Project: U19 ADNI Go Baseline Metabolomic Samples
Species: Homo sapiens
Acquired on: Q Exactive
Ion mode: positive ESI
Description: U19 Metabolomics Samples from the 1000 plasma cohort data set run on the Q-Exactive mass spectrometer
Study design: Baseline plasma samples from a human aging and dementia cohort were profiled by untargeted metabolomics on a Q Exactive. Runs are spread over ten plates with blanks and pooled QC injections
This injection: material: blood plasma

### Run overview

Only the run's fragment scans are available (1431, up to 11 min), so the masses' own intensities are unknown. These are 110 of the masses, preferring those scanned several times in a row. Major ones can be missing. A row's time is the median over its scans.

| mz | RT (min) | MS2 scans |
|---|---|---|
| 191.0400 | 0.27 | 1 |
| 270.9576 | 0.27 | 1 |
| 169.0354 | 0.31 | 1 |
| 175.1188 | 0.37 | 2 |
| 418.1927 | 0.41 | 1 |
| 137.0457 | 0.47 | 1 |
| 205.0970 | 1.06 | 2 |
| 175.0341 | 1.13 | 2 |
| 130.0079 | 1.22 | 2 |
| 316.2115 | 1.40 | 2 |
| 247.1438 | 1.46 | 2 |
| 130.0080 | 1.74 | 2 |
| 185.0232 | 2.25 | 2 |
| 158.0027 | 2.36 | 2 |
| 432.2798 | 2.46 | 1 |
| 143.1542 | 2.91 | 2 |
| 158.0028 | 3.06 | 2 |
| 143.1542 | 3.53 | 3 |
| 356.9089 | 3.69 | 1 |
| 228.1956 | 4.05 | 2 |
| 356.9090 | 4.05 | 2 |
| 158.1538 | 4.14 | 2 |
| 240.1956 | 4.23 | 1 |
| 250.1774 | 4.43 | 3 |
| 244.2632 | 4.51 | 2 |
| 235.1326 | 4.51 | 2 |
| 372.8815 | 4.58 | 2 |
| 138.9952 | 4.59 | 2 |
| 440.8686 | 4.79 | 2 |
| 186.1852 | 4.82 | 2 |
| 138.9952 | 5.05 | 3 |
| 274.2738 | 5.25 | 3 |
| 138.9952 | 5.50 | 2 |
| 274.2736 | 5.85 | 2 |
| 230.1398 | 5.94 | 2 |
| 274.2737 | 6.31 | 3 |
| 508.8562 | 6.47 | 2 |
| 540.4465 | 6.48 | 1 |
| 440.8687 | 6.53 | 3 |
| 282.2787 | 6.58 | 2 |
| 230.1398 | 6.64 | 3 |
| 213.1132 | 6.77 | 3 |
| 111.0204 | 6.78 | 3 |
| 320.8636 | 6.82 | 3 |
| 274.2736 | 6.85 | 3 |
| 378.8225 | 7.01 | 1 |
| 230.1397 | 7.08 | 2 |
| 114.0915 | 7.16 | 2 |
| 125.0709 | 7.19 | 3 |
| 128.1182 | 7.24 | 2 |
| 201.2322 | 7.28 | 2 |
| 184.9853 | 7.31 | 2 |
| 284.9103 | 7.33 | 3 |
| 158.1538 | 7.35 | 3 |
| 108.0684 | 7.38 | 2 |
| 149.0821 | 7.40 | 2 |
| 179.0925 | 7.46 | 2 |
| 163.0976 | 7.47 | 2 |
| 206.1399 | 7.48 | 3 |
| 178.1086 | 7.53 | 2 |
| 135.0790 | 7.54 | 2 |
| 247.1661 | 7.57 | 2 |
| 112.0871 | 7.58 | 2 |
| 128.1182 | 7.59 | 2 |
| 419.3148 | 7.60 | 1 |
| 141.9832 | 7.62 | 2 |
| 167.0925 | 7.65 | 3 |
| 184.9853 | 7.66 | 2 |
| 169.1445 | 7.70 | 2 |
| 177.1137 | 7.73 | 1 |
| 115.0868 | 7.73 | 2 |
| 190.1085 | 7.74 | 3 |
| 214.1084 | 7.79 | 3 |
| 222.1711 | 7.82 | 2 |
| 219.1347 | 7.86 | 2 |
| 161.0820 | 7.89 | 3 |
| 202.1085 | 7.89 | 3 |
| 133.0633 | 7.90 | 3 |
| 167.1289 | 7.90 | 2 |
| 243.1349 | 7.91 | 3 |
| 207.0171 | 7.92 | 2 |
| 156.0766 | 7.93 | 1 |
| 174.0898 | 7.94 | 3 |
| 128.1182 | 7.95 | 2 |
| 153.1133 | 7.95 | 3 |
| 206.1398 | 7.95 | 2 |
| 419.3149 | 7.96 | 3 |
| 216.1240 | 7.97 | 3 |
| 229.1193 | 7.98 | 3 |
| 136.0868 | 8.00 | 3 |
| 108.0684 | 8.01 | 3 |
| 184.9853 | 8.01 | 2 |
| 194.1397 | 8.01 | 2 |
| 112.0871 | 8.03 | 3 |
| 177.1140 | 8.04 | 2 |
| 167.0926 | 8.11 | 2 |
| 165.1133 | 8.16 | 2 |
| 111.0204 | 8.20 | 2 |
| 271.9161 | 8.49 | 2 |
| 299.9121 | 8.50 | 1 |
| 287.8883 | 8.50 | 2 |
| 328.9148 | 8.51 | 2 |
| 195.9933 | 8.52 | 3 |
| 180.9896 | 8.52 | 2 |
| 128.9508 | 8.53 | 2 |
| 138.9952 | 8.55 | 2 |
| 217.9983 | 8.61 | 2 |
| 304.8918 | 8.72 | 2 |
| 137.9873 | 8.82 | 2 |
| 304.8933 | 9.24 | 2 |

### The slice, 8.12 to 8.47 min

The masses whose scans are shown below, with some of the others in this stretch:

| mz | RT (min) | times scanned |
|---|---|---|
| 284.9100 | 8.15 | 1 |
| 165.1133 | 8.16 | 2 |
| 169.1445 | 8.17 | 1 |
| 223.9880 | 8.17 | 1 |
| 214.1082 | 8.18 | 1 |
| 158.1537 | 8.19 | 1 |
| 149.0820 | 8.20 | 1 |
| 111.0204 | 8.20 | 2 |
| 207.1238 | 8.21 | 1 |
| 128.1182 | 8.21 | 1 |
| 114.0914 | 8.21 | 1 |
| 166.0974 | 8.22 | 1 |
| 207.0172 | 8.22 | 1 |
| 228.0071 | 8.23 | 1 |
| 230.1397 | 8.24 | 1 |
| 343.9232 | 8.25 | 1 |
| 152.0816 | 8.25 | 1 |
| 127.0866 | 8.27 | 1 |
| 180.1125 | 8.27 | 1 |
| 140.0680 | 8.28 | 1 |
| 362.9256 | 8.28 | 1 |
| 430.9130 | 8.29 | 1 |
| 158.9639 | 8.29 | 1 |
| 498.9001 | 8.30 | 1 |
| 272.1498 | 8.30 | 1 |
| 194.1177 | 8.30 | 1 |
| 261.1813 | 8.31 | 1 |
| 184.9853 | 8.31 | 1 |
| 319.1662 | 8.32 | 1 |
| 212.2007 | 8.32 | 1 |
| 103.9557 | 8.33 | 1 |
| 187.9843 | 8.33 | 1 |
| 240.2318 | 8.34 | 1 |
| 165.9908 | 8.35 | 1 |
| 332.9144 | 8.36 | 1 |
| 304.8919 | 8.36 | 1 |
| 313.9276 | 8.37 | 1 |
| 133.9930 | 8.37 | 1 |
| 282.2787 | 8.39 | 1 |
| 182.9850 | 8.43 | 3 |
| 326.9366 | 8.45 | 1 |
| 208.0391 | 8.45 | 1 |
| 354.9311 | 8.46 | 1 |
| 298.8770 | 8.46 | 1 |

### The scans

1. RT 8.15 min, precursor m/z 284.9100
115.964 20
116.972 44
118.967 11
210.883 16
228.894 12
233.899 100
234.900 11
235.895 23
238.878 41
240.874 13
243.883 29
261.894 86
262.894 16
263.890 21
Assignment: Likely inorganic or metal-containing ion. (p = 0.80)

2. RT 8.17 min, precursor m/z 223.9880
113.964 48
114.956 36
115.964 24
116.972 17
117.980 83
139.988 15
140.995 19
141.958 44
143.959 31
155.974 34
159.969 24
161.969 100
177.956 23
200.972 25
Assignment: Likely inorganic or metal-containing ion. (p = 0.80)

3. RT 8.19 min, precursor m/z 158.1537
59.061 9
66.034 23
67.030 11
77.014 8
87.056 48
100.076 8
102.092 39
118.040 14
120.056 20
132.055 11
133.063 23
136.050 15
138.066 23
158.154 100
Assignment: C9H20NO+; most likely C9H19NO as [M+H]+. No structure assigned. Some main peaks are unassigned, so the spectrum may be mixed.

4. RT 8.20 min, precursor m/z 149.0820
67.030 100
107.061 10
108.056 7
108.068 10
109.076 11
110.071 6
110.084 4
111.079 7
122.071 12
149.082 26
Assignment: C7H9N4+; most likely C7H8N4 as [M+H]+. No structure assigned. (p = 0.80).
Possible structures for C7H8N4 [M+H]+ (probability):
- (2,6-dimethylpyrimidin-4-yl)cyanamide, Cc1cc(NC#N)nc(C)n1, p=40%
- (4,6-Dimethylpyrimidin-2-yl)cyanamide, Cc1cc(C)nc(NC#N)n1, p=14%
- 5,7-dimethyl-[1,2,4]triazolo[1,5-a]pyrimidine, Cc1cc(C)n2ncnc2n1, p=10%
- other, p=36%
Annotated peaks:
- 67.030 C3H3N2+ loss of C4H6N2
- 107.061 C6H7N2+ loss of CH2N2
- 108.056 C5H6N3+ loss of C2H3N
- 109.076 C6H9N2+ loss of CN2
- 110.071 C5H8N3+ loss of C2HN
- 122.071 C6H8N3+ loss of HCN
- 149.082 C7H9N4+ precursor

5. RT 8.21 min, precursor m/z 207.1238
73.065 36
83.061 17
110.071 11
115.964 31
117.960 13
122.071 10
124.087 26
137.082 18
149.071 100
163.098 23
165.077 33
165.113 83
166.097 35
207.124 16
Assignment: Best ion formula, uncertain: C10H15N4O+. (p = 0.88).
Annotated peaks:
- 73.065 C4H9O+ loss of C6H6N4
- 83.061 C4H7N2+ loss of C6H8N2O
- 110.071 C5H8N3+ loss of C5H7NO
- 122.071 C6H8N3+ loss of C4H7NO
- 124.087 C6H10N3+ loss of C4H5NO
- 137.082 C6H9N4+ loss of C4H6O
- 149.071 C8H9N2O+ loss of C2H6N2
- 163.098 C8H11N4+ loss of C2H4O
- 165.077 C7H9N4O+ loss of C3H6
- 165.113 C8H13N4+ loss of C2H2O
- 166.097 C8H12N3O+ loss of C2H3N
- 207.124 C10H15N4O+ precursor

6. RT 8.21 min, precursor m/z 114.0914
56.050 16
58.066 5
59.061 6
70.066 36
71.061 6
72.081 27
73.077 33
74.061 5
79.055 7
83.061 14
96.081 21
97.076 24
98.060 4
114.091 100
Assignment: C6H12NO+; most likely C6H11NO as [M+H]+. No structure assigned. (p = 0.70).
Annotated peaks:
- 56.050 C3H6N+ loss of C3H6O
- 58.066 C3H8N+ loss of C3H4O
- 70.066 C4H8N+ loss of C2H4O
- 72.081 C4H10N+ loss of C2H2O
- 74.061 C3H8NO+ loss of C3H4
- 79.055 C6H7+ loss of H2O + NH3
- 96.081 C6H10N+ loss of H2O
- 98.060 C5H8NO+ loss of CH4
- 114.091 C6H12NO+ precursor

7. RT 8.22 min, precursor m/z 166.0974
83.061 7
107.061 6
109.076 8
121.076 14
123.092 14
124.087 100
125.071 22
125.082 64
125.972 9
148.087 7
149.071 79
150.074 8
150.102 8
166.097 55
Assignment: C8H12N3O+; most likely C8H11N3O as [M+H]+. No structure assigned. (p = 0.82).
Annotated peaks:
- 83.061 C4H7N2+ loss of C4H5NO
- 107.061 C6H7N2+ loss of C2H5NO
- 109.076 C6H9N2+ loss of C2H3NO
- 121.076 C7H9N2+ loss of CH3NO
- 123.092 C7H11N2+ loss of HNCO
- 124.087 C6H10N3+ loss of C2H2O
- 125.071 C6H9N2O+ loss of C2H3N
- 148.087 C8H10N3+ loss of H2O
- 149.071 C8H9N2O+ loss of NH3
- 166.097 C8H12N3O+ precursor

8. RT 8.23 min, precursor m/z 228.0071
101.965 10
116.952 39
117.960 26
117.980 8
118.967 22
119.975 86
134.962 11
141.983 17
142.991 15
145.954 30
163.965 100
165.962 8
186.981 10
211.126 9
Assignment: Likely inorganic or metal-containing ion. (p = 0.80)

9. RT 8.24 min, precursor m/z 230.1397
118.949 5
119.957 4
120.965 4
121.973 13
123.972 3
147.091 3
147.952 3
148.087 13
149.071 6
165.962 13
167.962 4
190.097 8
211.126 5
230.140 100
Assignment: The ion is C12H16N5+. A better scan would help confirm this.

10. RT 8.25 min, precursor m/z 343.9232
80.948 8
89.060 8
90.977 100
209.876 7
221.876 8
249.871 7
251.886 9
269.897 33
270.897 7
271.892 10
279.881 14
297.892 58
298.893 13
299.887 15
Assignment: Likely inorganic or metal-containing ion. (p = 0.80)

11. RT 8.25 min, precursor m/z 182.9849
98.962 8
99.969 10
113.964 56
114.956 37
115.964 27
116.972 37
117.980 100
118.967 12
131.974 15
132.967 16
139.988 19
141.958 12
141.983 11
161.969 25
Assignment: Likely inorganic or metal-containing ion. (p = 0.80)

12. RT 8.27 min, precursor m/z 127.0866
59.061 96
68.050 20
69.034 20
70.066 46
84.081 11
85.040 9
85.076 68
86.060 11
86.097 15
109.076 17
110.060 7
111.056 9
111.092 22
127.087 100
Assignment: C6H11N2O+; most likely C6H10N2O as [M+H]+. No structure assigned. (p = 0.85).
Annotated peaks:
- 59.061 C2H7N2+ loss of C4H4O
- 68.050 C4H6N+ loss of C2H5NO
- 69.034 C4H5O+ loss of C2H6N2
- 70.066 C4H8N+ loss of C2H3NO
- 84.081 C5H10N+ loss of HNCO
- 85.040 C3H5N2O+ loss of C3H6
- 85.076 C4H9N2+ loss of C2H2O
- 86.060 C4H8NO+ loss of C2H3N
- 109.076 C6H9N2+ loss of H2O
- 110.060 C6H8NO+ loss of NH3
- 111.056 C5H7N2O+ loss of CH4
- 127.087 C6H11N2O+ precursor

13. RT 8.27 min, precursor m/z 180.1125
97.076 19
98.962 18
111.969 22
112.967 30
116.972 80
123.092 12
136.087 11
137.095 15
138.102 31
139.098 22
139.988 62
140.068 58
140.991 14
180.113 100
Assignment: Best ion formula, uncertain: C9H14N3O+. This spectrum alone may not be enough to confirm it.

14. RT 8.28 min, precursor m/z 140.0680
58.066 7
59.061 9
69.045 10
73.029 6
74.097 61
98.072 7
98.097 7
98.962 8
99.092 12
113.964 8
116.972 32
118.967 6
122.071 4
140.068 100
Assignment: By mass alone: 98.072 C4H8N3+.

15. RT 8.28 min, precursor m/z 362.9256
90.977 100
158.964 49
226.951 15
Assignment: Likely salt cluster ion. (p = 0.94)

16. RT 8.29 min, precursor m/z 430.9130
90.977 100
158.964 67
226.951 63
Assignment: Likely salt cluster ion. (p = 0.84)

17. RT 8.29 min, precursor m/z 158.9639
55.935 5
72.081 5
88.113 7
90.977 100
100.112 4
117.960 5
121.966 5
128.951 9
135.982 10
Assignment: Likely salt cluster ion. (p = 0.80)

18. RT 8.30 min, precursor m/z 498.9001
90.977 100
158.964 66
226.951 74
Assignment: Likely salt cluster ion. (p = 0.96)

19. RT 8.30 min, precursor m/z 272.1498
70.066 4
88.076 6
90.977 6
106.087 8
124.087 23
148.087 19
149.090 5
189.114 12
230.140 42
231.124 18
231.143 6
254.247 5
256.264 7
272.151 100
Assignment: Best ion formula, uncertain: C14H18N5O+. Another ion of the same compound would help confirm this. (p = 0.68).
Annotated peaks:
- 70.066 C4H8N+
- 88.076 C4H10NO+ loss of C10H8N4
- 124.087 C6H10N3+ loss of C8H8N2O
- 148.087 C8H10N3+ loss of C6H8N2O
- 189.114 C10H13N4+ loss of C4H5NO
- 230.140 C12H16N5+ loss of C2H2O
- 231.124 C12H15N4O+ loss of C2H3N
- 272.151 C14H18N5O+ precursor

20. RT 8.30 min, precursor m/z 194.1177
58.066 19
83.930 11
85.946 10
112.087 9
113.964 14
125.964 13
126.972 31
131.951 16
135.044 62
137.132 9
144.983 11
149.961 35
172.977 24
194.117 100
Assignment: The ion is C11H16NO2+. A better scan would help confirm this.

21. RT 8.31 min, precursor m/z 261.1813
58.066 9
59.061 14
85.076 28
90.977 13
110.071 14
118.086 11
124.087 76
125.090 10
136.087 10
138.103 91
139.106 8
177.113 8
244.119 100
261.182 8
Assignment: By mass alone: 138.103 C7H12N3+, 136.087 C7H10N3+, 124.087 C6H10N3+, 118.086 C5H12NO2+, 110.071 C5H8N3+, 85.076 C4H9N2+.

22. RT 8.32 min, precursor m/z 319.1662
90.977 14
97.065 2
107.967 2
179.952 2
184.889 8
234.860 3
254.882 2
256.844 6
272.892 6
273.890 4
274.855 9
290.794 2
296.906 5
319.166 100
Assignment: By mass alone: 97.065 C6H9O+.

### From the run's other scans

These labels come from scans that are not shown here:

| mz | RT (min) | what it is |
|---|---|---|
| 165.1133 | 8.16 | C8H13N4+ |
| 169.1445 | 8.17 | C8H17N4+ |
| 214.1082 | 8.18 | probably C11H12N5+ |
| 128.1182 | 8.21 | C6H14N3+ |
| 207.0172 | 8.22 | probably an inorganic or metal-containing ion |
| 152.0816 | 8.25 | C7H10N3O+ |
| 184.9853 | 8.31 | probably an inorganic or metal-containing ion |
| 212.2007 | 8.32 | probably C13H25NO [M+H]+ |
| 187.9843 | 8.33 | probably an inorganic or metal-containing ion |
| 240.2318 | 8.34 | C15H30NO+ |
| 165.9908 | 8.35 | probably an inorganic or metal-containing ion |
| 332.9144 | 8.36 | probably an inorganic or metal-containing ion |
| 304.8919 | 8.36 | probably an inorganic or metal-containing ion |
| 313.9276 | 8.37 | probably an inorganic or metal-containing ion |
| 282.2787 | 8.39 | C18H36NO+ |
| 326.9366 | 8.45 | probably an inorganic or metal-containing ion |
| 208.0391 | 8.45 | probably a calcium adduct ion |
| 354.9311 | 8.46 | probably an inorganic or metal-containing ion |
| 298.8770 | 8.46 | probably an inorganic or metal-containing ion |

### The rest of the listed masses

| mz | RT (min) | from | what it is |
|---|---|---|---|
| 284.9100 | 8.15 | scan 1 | probably an inorganic or metal-containing ion |
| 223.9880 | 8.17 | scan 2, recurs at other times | probably an inorganic or metal-containing ion (perhaps background, or a peak's tail) |
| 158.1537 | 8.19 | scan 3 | probably C9H19NO [M+H]+ (the spectrum may be mixed) |
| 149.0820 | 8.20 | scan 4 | probably C7H8N4 [M+H]+ |
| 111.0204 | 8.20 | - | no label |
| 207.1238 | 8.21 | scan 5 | tentatively C10H15N4O+ |
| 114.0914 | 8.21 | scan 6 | probably C6H11NO [M+H]+ |
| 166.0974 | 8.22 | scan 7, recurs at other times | probably C8H11N3O [M+H]+ (perhaps background, or a peak's tail) |
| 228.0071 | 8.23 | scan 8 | probably an inorganic or metal-containing ion |
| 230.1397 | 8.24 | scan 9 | probably C12H16N5+ |
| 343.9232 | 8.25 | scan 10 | probably an inorganic or metal-containing ion |
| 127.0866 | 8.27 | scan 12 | probably C6H10N2O [M+H]+ |
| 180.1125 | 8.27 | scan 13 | tentatively C9H14N3O+ |
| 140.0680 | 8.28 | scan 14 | no label |
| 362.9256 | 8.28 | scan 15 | probably a salt cluster ion |
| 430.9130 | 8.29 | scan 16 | probably a salt cluster ion |
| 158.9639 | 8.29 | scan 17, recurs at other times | probably a salt cluster ion (perhaps background, or a peak's tail) |
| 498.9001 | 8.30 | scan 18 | probably a salt cluster ion |
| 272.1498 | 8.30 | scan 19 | tentatively C14H18N5O+ |
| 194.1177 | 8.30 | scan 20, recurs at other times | probably C11H16NO2+ (perhaps background, or a peak's tail) |
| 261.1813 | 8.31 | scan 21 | no label |
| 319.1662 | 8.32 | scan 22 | no label |
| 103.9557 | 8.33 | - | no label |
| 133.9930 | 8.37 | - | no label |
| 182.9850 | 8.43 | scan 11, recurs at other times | probably an inorganic or metal-containing ion (perhaps background, or a peak's tail) |